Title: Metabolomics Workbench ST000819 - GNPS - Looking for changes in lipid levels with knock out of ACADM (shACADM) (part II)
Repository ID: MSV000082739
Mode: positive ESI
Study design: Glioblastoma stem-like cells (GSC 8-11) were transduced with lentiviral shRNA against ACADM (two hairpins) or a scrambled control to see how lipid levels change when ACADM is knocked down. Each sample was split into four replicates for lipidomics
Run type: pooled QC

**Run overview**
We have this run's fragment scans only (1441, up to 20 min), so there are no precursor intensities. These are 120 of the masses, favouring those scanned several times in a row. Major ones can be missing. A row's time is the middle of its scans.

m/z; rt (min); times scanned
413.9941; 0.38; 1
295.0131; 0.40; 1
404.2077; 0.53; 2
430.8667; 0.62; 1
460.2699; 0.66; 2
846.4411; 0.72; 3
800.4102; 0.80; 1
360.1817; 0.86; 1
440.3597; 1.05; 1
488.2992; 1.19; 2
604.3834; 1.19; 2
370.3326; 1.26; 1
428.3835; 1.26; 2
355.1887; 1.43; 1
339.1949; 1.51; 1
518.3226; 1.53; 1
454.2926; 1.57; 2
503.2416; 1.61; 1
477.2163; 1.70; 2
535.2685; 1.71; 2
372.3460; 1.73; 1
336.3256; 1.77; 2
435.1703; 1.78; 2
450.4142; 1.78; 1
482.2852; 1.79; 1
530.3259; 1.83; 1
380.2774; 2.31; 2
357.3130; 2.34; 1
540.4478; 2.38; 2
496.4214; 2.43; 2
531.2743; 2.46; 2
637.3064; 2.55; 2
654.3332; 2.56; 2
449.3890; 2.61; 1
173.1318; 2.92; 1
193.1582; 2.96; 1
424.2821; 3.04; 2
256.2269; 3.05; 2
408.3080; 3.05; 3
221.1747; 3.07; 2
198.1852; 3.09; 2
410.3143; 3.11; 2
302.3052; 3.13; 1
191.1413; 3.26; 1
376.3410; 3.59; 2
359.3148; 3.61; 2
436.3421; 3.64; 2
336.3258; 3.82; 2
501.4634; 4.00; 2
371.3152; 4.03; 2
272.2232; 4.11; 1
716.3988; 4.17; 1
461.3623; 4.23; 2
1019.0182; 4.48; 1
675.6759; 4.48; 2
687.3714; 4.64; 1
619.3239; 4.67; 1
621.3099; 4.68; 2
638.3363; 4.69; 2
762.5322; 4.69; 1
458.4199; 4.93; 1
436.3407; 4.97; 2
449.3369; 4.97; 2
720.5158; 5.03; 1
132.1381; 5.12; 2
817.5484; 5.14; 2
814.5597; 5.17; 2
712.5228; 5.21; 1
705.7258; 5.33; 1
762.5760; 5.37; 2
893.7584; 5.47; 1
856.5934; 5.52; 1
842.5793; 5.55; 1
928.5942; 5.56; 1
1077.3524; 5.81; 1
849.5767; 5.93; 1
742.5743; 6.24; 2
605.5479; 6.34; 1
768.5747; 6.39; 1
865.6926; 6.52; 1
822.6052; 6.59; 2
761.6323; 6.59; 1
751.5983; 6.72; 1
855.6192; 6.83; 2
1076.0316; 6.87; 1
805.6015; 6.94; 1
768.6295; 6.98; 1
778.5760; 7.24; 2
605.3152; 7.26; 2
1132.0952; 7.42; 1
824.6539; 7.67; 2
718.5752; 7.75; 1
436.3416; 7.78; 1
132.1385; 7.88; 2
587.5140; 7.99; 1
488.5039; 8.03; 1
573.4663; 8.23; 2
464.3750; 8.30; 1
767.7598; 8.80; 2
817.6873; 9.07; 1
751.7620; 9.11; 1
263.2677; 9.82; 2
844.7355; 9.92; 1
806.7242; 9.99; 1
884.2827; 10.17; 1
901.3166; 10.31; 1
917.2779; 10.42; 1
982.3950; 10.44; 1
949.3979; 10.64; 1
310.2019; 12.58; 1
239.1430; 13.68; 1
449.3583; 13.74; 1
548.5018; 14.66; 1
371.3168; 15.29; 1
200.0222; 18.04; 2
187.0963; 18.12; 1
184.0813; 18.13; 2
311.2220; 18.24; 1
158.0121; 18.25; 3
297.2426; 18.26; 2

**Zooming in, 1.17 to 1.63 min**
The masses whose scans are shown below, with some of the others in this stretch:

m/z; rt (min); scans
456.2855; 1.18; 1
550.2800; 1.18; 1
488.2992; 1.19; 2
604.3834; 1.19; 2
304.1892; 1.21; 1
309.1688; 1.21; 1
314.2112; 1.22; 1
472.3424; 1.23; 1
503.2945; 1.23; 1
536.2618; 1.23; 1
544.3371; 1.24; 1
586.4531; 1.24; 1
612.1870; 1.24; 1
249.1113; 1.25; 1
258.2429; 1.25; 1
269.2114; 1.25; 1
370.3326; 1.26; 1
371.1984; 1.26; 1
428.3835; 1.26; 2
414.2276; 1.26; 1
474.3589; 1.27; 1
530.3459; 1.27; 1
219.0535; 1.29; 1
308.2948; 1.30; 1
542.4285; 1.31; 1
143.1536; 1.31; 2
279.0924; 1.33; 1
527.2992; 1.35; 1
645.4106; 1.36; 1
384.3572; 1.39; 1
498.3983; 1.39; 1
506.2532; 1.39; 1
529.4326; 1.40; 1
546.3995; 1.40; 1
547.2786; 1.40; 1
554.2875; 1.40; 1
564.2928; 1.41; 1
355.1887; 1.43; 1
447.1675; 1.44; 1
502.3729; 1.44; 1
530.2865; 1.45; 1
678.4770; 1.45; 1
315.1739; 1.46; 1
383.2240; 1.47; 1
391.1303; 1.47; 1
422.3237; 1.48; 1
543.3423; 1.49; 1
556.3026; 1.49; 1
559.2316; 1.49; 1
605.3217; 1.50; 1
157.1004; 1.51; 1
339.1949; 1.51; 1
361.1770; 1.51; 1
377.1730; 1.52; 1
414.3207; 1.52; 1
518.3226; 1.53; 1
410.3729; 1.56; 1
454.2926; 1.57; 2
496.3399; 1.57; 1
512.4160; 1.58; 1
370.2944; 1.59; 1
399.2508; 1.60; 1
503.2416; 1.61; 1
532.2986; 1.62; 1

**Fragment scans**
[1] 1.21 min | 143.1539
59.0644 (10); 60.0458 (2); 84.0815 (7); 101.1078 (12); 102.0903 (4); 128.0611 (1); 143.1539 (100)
C8H19N2+; most likely C8H18N2 as [M+H]+. No structure assigned. Estimated probability 0.87. Likely class: Organonitrogen compounds.
Chance of each structure for C8H18N2 [M+H]+: 6% N,N'-di(propan-2-yl)ethene-1,2-diamine, CC(C)NC=CNC(C)C; 6% N,N'-di(propan-2-yl)ethanimidamide, CC(=NC(C)C)NC(C)C; 88% something else
Fragment ions: 84.0815 = C5H10N+; 101.1078 = C5H13N2+; 143.1539 = C8H19N2+ (precursor)

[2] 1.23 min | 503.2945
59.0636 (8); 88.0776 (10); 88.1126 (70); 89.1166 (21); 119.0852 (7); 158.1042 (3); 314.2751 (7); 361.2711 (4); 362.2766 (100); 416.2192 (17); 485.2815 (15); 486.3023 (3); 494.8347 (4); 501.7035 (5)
Mass differences fit H2O to 485.2815, C2H8NO4P to 362.2766. Small ions: 119.0852 C9H11+, 88.1126 C5H14N+. Tentative formulas, best first: C28H43N2O4S+, score 0.31.

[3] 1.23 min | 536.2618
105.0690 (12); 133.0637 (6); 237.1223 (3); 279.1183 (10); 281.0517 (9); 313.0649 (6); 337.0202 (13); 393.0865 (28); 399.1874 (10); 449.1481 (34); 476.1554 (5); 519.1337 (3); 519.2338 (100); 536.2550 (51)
Mass differences fit NH3 to 519.2338. Tentative formulas, best first: C31H38NO7+, score 0.22; C23H42N3O9S+, score 0.10.

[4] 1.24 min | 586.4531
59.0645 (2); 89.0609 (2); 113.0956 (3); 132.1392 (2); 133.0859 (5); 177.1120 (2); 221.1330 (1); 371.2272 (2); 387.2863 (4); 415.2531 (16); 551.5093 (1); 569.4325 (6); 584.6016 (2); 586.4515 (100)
C29H64NO10+; most likely C29H60O10 as [M+NH4]+. No structure assigned. Estimated probability 0.90. Likely class: Organooxygen compounds. This scan alone may not settle the call.
Chance of each structure for C29H60O10 [M+NH4]+: 22% CCCCCCCCCCCOCCOCCOCCOCCOCCOCCOCCOCCOCCO; 5% CCCCCCCCCC(C)OCCOCCOCCOCCOCCOCCOCCOCCOCCO (in silico); 73% something else
Fragment ions: 89.0609 = C4H9O2+; 113.0956 = C7H13O+; 133.0859 = C6H13O3+; 177.1120 = C8H17O4+; 221.1330 = C17H17+; 371.2272 = C16H35O9+; 415.2531 = C18H39O10+; 586.4515 = C29H64NO10+ (precursor)

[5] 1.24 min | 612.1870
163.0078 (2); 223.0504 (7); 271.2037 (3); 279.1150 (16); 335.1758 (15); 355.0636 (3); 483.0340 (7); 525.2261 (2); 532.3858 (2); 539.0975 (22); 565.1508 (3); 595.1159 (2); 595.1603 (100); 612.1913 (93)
Mass differences fit NH3 to 595.1603. Tentative formulas, best first: C22H34N3O17+, score 0.60. If C22H34N3O17+: assigned ions: 595.1603 C22H31N2O17+, 539.0975 C18H23N2O17+, 483.0340 C14H15N2O17+, 335.1758 C21H23N2O2+, 223.0504 C13H7N2O2+.

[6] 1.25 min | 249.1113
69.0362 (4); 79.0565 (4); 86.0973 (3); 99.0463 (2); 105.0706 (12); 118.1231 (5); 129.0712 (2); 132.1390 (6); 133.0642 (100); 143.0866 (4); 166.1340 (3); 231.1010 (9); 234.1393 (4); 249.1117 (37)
Tentative composition C14H17O4+. This spectrum alone may not be enough to confirm it. Estimated probability 0.55.
Fragment ions: 105.0706 = C8H9+; 133.0642 = C9H9O+; 143.0866 = C11H11+; 231.1010 = C14H15O3+; 249.1117 = C14H17O4+ (precursor)

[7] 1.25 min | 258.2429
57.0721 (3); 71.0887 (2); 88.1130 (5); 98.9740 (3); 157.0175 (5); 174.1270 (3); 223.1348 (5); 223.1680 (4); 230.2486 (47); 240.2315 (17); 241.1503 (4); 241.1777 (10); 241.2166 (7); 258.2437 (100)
C15H32NO2+; most likely C15H31NO2 as [M+H]+. No structure assigned. Estimated probability 0.85.
Chance of each structure for C15H31NO2 [M+H]+: 17% 10-hydroxy-N-pentyldecanamide, CCCCCNC(=O)CCCCCCCCCO; 6% NAE 13:0, CCCCCCCCCCCCC(=O)NCCO; 6% CC(C)CCNC(=O)CCCCCCCCCO; 71% something else
Fragment ions: 88.1130 = C5H14N+; 230.2486 = C14H32NO+; 240.2315 = C15H30NO+; 241.2166 = C15H29O2+; 258.2437 = C15H32NO2+ (precursor)

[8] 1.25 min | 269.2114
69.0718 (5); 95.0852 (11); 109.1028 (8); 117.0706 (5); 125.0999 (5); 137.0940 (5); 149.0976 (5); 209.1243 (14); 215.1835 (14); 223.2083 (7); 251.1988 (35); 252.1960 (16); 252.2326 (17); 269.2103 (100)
Ion formula C16H29O3+; adduct and structure open.

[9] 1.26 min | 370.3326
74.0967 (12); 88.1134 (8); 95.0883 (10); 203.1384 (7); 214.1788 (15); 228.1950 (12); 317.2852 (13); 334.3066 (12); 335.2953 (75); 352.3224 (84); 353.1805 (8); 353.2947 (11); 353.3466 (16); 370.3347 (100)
C22H44NO3+; most likely C22H43NO3 as [M+H]+. No structure assigned. Estimated probability 0.76.
Fragment ions: 74.0967 = C4H12N+; 214.1788 = C12H24NO2+; 228.1950 = C13H26NO2+; 317.2852 = C22H37O+; 335.2953 = C22H39O2+; 352.3224 = C22H42NO2+; 370.3347 = C22H44NO3+ (precursor)

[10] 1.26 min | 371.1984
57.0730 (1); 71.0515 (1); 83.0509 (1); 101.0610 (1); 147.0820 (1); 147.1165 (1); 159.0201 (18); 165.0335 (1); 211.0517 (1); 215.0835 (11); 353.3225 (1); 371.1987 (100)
Likely metal adduct ion. Estimated probability 0.51.

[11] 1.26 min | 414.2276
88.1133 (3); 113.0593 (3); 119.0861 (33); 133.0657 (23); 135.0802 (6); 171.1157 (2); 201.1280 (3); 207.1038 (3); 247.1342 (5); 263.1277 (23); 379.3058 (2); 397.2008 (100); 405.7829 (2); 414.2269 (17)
C24H32NO5+; most likely C24H28O5 as [M+NH4]+. No structure assigned. Estimated probability 0.86.
Fragment ions: 119.0861 = C9H11+; 133.0657 = C9H9O+; 135.0802 = C9H11O+; 247.1342 = C15H19O3+; 263.1277 = C15H19O4+; 397.2008 = C24H29O5+; 414.2269 = C24H32NO5+ (precursor)

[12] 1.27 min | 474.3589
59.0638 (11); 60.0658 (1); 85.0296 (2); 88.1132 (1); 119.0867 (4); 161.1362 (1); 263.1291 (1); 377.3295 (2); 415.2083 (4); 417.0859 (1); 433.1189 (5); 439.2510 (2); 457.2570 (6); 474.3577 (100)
Small ions: 119.0867 C9H11+, 88.1132 C5H14N+, 85.0296 C4H5O2+.

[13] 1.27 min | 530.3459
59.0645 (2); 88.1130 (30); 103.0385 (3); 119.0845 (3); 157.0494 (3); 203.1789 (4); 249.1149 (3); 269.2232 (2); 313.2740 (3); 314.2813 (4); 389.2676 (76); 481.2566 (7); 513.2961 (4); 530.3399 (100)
Small ions: 88.1130 C5H14N+. Tentative formulas, best first: C31H48NO6+, score 0.30.

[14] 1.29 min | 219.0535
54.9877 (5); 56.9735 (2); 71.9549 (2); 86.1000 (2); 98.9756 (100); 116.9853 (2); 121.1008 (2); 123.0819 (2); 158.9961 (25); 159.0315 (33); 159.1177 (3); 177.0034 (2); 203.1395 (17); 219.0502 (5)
Likely metal adduct ion. Estimated probability 0.60.

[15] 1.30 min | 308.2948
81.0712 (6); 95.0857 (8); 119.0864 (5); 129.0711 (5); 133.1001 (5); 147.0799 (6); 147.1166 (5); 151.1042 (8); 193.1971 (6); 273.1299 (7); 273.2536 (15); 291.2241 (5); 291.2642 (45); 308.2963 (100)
Ion formula C20H38NO+; adduct and structure open.

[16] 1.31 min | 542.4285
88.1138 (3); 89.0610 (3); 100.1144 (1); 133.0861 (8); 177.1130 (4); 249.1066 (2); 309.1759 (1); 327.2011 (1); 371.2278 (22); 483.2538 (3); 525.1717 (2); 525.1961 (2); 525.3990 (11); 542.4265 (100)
Tentative composition C27H60NO9+. Estimated probability 0.70.
Chance of each structure for C27H56O9 [M+NH4]+: 20% CCCCCCCCCCCOCCOCCOCCOCCOCCOCCOCCOCCO; 6% CCCCCCCCCC(C)OCCOCCOCCOCCOCCOCCOCCOCCO (in silico); 74% something else
Fragment ions: 133.0861 = C6H13O3+; 177.1130 = C8H17O4+; 327.2011 = C14H31O8+; 371.2278 = C16H35O9+; 525.3990 = C27H57O9+; 542.4265 = C27H60NO9+ (precursor)

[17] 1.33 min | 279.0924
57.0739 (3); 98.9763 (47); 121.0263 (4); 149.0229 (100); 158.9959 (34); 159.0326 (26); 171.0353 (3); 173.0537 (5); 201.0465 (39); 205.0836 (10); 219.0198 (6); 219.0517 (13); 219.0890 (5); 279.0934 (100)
Ion formula C18H16OP+; adduct and structure open. Some main peaks are unassigned, so the spectrum may be mixed.

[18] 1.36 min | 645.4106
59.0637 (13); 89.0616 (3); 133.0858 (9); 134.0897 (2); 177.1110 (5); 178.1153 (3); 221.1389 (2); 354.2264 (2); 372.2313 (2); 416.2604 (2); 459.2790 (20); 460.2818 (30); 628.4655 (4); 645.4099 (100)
Ion formula C36H57N2O8+; adduct and structure open. Another ion of the same compound would help confirm this. Estimated probability 0.93.
Fragment ions: 354.2264 = C19H32NO5+; 460.2818 = C27H40O6+•; 645.4099 = C36H57N2O8+ (precursor)

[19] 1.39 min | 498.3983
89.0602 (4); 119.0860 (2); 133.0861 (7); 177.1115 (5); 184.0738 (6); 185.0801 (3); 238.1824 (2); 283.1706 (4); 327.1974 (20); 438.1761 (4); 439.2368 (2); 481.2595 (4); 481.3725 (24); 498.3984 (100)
C25H56NO8+; most likely C25H52O8 as [M+NH4]+. No structure assigned. Estimated probability 0.90. Likely class: Organooxygen compounds.
Fragment ions: 89.0602 = C4H9O2+; 119.0860 = C9H11+; 133.0861 = C6H13O3+; 177.1115 = C8H17O4+; 481.3725 = C25H53O8+; 498.3984 = C25H56NO8+ (precursor)

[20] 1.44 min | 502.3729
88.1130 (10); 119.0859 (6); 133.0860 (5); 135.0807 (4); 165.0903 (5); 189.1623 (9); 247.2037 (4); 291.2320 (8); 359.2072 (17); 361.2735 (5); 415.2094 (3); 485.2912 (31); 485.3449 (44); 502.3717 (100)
Ion formula C27H52NO7+; adduct and structure open. Estimated probability 0.93.
Fragment ions: 119.0859 = C9H11+; 135.0807 = C9H11O+; 165.0903 = C10H13O2+; 359.2072 = C18H31O7+; 485.3449 = C27H49O7+; 502.3717 = C27H52NO7+ (precursor)

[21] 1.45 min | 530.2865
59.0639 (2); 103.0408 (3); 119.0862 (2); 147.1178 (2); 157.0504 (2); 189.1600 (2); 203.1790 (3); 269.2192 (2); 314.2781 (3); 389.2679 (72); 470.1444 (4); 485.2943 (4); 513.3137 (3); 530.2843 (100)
Ion formula C26H45NO8P+; adduct and structure open. Estimated probability 0.97. Likely class: Glycerophospholipids.
Fragment ions: 389.2679 = C24H37O4+; 530.2843 = C26H45NO8P+ (precursor)

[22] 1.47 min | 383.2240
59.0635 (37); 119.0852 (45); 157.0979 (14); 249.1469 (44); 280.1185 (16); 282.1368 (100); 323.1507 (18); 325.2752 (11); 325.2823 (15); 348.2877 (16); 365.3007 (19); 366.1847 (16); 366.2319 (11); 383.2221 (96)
Small ions: 119.0852 C9H11+.

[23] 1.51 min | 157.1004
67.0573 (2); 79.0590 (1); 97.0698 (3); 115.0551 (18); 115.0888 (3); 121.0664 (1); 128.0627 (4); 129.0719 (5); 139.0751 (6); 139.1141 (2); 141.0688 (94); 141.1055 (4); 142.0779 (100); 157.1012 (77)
Ion formula C12H13+; adduct and structure open. Estimated probability 1.00.
Fragment ions: 115.0551 = C9H7+; 141.0688 = C11H9+; 142.0779 = C11H10+•; 157.1012 = C12H13+ (precursor)

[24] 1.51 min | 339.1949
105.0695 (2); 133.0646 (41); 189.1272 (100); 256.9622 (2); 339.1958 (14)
Ion formula C22H27O3+; adduct and structure open. Estimated probability 0.99.
Fragment ions: 133.0646 = C9H9O+; 189.1272 = C13H17O+; 339.1958 = C22H27O3+ (precursor)

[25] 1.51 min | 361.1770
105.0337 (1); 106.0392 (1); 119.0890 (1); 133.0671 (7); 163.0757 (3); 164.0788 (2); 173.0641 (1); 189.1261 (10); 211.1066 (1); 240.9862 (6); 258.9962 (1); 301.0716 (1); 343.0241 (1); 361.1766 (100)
Tentative composition C22H26NaO3+.

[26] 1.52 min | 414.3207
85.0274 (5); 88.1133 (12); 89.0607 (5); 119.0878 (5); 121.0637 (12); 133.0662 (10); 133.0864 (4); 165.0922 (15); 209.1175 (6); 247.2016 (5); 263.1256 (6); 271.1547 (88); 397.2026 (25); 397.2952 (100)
Ion formula C23H44NO5+; adduct and structure open. Estimated probability 0.99.
Fragment ions: 85.0274 = C4H5O2+; 121.0637 = C8H9O+; 165.0922 = C10H13O2+; 209.1175 = C12H17O3+; 271.1547 = C14H23O5+; 397.2952 = C23H41O5+

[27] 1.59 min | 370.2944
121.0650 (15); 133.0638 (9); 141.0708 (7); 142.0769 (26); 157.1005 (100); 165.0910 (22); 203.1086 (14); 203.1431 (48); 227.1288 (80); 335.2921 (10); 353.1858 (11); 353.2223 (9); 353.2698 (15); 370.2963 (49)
Tentative composition C21H40NO4+. Estimated probability 0.59.
Fragment ions: 121.0650 = C8H9O+; 133.0638 = C9H9O+; 141.0708 = C11H9+; 142.0769 = C11H10+•; 157.1005 = C12H13+; 165.0910 = C10H13O2+; 203.1431 = C14H19O+; 227.1288 = C12H19O4+; 353.2698 = C21H37O4+; 370.2963 = C21H40NO4+ (precursor)

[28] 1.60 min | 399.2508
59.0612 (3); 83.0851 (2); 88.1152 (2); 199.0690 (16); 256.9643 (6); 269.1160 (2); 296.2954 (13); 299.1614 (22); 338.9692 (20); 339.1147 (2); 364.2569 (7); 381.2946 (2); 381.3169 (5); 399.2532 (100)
Likely Tri(butoxyethyl)phosphate, CCCCOCCOP(=O)(OCCOCCCC)OCCOCCCC (C18H39O7P, [M+H]+).

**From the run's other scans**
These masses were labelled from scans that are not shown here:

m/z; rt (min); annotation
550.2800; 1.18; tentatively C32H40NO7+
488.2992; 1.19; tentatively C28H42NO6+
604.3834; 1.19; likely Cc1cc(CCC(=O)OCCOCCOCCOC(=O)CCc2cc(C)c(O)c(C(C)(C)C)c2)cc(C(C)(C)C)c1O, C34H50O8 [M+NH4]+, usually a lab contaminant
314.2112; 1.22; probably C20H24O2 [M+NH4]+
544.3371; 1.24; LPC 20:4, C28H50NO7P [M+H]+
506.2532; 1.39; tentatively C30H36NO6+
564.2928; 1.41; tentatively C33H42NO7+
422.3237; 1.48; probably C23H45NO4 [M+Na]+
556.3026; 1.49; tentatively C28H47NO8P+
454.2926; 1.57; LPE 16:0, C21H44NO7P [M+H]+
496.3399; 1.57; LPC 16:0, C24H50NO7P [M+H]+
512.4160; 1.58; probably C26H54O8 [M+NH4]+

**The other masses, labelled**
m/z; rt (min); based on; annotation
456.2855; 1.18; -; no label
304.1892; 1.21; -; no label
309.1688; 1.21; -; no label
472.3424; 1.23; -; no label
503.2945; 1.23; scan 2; no label
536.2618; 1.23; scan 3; no label
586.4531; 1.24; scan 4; probably C29H60O10 [M+NH4]+
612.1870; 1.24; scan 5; no label
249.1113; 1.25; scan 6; tentatively C14H17O4+
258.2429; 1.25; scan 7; probably C15H31NO2 [M+H]+
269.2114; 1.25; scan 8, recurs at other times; probably C16H29O3+ (perhaps background, or a peak's tail)
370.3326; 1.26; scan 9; probably C22H43NO3 [M+H]+
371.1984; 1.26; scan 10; probably a metal adduct ion
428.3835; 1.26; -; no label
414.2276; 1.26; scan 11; probably C24H28O5 [M+NH4]+
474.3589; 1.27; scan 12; no label
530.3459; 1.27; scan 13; no label
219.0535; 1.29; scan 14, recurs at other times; probably a metal adduct ion (perhaps background, or a peak's tail)
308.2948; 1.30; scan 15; probably C20H38NO+
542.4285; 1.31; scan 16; tentatively C27H60NO9+
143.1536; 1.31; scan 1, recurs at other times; probably C8H18N2 [M+H]+ (perhaps background, or a peak's tail)
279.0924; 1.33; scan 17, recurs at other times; probably C18H16OP+ (the spectrum may be mixed) (perhaps background, or a peak's tail)
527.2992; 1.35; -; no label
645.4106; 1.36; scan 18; probably C36H57N2O8+
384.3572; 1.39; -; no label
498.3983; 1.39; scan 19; probably C25H52O8 [M+NH4]+
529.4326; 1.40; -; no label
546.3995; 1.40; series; probably a PEG-type polymer or detergent, one of a series with steps of C2H4O
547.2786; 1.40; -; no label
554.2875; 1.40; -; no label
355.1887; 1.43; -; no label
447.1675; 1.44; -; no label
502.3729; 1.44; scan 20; C27H52NO7+, in a PEG-type series, so probably a contaminant
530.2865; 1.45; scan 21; C26H45NO8P+
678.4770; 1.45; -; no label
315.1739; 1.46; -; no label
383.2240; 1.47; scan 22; no label
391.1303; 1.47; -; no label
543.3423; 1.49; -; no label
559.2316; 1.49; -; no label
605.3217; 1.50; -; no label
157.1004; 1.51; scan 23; C12H13+
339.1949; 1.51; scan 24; C22H27O3+
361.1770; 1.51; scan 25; tentatively C22H26NaO3+
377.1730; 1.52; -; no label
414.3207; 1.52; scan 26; C23H44NO5+, in a PEG-type series, so probably a contaminant
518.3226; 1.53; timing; probably [M+Na]+ of the molecule that gives 496.3399 (LPC 16:0)
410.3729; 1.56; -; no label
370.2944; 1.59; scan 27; tentatively C21H40NO4+, in a PEG-type series, so probably a contaminant
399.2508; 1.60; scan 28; likely Tri(butoxyethyl)phosphate, C18H39O7P [M+H]+, usually a lab contaminant
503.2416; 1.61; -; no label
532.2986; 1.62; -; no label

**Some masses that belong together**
- At 1.57 min, 2 masses probably come from one molecule, LPC 16:0 (C24H50NO7P): 496.3399 [M+H]+ and 518.3226 [M+Na]+.